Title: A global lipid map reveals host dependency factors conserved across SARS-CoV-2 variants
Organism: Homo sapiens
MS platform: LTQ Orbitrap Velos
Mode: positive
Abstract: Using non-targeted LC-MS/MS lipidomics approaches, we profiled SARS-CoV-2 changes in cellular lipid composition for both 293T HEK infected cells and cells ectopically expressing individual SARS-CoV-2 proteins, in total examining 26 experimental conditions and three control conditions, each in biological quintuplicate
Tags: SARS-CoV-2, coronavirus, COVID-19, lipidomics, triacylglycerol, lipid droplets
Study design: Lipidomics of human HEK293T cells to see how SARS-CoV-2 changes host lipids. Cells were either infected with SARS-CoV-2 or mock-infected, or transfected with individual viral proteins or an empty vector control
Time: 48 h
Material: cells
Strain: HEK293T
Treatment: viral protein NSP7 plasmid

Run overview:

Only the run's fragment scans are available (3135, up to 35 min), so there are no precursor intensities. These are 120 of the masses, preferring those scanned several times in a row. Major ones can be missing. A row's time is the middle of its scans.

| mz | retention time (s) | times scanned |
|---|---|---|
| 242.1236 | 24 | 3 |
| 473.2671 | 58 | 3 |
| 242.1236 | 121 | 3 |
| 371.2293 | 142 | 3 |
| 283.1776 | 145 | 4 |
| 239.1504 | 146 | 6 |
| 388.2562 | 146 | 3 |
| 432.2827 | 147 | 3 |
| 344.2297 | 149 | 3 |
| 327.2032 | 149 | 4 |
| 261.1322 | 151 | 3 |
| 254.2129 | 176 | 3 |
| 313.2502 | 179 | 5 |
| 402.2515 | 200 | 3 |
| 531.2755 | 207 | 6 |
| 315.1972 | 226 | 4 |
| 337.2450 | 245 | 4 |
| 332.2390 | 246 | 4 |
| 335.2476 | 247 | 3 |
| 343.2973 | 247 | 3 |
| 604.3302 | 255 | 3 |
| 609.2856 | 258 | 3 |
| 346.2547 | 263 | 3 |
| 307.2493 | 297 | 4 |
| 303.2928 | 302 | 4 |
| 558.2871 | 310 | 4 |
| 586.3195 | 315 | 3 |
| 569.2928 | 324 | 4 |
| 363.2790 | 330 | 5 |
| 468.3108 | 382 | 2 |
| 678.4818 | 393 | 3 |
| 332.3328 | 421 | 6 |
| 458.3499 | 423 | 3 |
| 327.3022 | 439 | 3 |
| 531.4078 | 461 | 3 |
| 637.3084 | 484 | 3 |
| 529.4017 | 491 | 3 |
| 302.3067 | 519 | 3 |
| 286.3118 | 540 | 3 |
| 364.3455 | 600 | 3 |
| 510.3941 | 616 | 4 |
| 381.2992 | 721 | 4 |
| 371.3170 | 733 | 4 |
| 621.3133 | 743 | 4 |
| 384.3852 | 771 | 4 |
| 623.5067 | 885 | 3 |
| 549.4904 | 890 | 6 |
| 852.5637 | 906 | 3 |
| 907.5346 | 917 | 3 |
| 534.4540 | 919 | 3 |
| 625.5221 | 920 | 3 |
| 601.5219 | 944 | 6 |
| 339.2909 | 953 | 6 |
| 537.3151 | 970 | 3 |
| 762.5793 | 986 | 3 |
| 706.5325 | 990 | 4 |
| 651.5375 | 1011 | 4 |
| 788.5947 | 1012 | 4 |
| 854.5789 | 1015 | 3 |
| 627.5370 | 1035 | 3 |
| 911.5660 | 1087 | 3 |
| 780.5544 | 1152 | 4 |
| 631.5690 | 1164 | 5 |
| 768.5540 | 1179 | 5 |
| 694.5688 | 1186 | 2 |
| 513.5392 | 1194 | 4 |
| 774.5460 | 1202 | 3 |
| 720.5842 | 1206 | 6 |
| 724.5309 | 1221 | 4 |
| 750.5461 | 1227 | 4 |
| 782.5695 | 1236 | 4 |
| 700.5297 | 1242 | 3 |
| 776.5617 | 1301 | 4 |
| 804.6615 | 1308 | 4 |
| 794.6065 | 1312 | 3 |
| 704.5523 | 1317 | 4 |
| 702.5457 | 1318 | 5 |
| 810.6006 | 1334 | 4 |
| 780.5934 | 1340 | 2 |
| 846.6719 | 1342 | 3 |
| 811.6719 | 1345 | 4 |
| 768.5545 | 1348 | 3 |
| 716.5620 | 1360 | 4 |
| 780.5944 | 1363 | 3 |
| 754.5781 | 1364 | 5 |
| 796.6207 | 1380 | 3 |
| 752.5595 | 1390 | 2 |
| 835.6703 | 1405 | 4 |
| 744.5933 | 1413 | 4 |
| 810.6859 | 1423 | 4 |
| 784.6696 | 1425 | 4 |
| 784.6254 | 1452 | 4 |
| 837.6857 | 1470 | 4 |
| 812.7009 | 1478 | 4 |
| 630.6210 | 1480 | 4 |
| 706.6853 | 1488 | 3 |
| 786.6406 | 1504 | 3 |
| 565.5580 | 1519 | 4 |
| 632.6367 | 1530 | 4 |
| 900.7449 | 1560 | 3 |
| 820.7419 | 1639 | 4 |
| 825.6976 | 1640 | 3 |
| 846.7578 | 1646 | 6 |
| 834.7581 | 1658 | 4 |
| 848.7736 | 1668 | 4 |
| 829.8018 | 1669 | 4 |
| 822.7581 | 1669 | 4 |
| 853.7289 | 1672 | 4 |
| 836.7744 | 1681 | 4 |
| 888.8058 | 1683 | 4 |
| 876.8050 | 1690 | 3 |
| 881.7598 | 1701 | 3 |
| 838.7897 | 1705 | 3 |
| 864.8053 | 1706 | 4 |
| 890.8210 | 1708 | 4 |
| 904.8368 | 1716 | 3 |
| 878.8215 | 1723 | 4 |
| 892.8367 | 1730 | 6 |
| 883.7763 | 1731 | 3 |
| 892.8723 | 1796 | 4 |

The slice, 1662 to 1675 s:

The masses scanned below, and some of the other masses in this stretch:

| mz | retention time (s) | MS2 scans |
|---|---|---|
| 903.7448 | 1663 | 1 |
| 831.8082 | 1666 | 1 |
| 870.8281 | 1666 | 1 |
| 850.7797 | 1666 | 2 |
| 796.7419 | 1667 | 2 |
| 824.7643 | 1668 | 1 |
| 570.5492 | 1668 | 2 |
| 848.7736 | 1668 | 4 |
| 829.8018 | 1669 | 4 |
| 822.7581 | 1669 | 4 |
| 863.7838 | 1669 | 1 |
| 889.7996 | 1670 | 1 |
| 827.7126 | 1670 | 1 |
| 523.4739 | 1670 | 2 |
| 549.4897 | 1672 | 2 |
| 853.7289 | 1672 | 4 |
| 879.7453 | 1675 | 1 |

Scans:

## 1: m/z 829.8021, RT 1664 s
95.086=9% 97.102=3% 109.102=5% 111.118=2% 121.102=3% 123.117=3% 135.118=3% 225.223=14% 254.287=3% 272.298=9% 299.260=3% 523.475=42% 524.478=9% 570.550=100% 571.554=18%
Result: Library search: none. Formula: undetermined. Small ions: 109.102 C8H13+, 95.086 C7H11+.

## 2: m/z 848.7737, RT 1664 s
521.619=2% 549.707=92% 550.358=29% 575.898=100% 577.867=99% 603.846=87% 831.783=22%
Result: Ion formula probably C53H102NO6+. A better scan would help confirm this. Much of the strong signal is not assigned to this ion.

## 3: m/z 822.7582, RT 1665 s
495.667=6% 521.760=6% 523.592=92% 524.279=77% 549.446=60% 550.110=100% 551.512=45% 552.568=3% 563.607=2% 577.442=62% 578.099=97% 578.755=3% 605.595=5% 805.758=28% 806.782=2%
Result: Ion formula probably C51H100NO6+. Much of the strong signal is not assigned to this ion.

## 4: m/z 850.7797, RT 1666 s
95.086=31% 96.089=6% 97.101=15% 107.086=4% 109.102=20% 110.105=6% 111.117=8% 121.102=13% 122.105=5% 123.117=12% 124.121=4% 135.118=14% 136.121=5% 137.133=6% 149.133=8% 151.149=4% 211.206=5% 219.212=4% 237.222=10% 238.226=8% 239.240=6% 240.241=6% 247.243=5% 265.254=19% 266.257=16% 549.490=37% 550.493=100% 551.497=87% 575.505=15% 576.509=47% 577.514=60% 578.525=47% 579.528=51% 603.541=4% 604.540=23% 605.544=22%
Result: Ion formula probably C53H102NO6+. What was isolated is the M+2 isotope of that ion.

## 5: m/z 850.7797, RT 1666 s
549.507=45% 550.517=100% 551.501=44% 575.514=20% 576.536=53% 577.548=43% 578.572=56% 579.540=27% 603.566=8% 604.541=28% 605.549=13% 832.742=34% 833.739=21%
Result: Ion formula C53H102NO6+; adduct and structure open. What was isolated is the M+2 isotope of that ion.

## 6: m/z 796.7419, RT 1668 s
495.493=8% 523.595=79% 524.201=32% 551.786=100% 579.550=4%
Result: Ion formula probably C49H98NO6+. A better scan would help confirm this. Much of the strong signal is not assigned to this ion.

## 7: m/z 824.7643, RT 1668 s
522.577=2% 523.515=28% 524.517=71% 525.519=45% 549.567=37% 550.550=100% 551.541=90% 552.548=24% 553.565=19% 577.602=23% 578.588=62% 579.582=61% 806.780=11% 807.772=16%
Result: Ion formula probably C51H100NO6+. What was isolated is the M+2 isotope of that ion.

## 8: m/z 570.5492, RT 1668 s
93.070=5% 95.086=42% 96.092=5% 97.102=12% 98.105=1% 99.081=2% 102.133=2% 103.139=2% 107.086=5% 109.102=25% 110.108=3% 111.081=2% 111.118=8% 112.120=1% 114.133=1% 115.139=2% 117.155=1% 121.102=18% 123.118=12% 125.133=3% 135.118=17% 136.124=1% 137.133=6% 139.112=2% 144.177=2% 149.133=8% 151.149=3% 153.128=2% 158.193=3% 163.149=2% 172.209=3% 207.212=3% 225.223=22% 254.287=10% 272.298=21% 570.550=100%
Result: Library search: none. Candidate ion formulas, none certain: C35H72NO4+ 0.48. Small ions: 163.149 C12H19+, 153.128 C10H17O+, 151.149 C11H19+, 149.133 C11H17+, 139.112 C9H15O+, 137.133 C10H17+, 135.118 C10H15+, 125.133 C9H17+, 123.118 C9H15+, 121.102 C9H13+, 111.118 C8H15+, 109.102 C8H13+, 107.086 C8H11+, 97.102 C7H13+, 95.086 C7H11+, 93.070 C7H9+.

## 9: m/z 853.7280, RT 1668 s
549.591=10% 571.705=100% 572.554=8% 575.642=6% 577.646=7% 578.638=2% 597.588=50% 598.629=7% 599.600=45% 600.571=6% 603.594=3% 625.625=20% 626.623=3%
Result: Ion formula C53H98NaO6+; adduct and structure open. A better scan would help confirm this.

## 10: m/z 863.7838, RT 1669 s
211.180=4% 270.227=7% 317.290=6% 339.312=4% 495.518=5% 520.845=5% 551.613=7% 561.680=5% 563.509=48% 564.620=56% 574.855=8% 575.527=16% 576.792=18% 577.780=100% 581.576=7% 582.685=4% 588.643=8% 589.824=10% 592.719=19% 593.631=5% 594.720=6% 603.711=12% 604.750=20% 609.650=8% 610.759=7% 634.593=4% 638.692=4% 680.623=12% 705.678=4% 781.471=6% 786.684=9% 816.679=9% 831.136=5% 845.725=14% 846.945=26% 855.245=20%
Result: Ion formula probably C53H103N2O6+. This ion alone may not settle the call.

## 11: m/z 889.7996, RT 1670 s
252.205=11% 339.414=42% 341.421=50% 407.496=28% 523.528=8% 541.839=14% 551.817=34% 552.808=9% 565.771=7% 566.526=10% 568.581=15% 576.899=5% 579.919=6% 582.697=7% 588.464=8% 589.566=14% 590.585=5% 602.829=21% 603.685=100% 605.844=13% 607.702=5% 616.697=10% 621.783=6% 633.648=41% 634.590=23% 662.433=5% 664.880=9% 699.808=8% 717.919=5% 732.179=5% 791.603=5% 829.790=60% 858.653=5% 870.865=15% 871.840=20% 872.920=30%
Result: Ion formula probably C55H105N2O6+. This ion alone may not settle the call.

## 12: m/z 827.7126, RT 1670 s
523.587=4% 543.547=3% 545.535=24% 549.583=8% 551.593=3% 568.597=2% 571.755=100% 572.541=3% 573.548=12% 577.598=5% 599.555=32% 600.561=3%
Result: Ion formula C51H96NaO6+; adduct and structure open. A better scan would help confirm this. Much of the strong signal is not assigned to this ion.

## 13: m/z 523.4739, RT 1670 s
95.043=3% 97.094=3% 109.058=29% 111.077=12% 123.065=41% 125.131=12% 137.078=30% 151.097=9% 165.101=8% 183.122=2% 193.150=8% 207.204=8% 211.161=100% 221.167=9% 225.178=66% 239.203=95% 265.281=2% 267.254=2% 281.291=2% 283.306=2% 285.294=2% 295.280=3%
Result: Ion formula C33H63O4+; adduct and structure open. A better scan would help confirm this. Much of the strong signal is not assigned to this ion.

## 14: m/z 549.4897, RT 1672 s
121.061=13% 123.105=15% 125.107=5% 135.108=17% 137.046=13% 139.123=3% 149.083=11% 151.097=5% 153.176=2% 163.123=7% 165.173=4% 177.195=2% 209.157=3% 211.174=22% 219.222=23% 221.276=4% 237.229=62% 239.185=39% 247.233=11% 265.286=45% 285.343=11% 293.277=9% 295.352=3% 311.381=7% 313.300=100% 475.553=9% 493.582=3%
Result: Ion formula C35H65O4+; adduct and structure open. A better scan would help confirm this. Much of the strong signal is not assigned to this ion.

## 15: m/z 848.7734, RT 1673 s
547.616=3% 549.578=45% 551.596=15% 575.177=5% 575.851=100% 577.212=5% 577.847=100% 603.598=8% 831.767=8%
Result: Ion formula probably C53H102NO6+. Much of the strong signal is not assigned to this ion.

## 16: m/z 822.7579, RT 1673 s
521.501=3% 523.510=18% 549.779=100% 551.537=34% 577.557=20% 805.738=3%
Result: Ion formula C51H100NO6+; adduct and structure open. Much of the strong signal is not assigned to this ion.

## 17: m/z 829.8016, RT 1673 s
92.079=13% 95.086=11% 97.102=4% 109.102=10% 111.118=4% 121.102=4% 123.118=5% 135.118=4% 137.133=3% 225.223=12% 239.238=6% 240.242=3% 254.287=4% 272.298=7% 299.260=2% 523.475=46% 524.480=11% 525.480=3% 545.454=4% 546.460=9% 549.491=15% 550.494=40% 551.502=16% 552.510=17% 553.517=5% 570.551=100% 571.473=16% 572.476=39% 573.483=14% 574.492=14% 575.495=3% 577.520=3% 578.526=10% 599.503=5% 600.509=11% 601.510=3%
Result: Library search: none. Formula: undetermined. Small ions: 109.102 C8H13+, 95.086 C7H11+.

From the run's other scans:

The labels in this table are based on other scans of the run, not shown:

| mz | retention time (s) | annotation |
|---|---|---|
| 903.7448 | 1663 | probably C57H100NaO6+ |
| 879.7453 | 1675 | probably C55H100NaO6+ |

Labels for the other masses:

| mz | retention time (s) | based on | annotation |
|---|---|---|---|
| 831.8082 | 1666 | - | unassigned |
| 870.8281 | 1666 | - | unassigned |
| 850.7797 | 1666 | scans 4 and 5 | perhaps an isotope peak of C53H102NO6+ |
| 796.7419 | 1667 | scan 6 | tentatively C49H98NO6+ (the spectrum may be mixed) |
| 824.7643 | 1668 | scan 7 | perhaps an isotope peak of C51H100NO6+ |
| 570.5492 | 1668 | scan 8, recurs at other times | unassigned (perhaps background, or a peak's tail) |
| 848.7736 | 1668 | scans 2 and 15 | tentatively C53H102NO6+ (the spectrum may be mixed) |
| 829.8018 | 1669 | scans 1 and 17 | unassigned |
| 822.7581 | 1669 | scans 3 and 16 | tentatively C51H100NO6+ (the spectrum may be mixed) |
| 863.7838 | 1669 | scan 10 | tentatively C53H103N2O6+ |
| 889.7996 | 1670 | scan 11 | tentatively C55H105N2O6+ |
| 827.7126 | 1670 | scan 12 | probably C51H96NaO6+ (the spectrum may be mixed) |
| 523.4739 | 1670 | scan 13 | probably C33H63O4+ (the spectrum may be mixed) |
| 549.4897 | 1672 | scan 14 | probably C35H65O4+ (the spectrum may be mixed) |
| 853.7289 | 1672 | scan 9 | probably C53H98NaO6+ |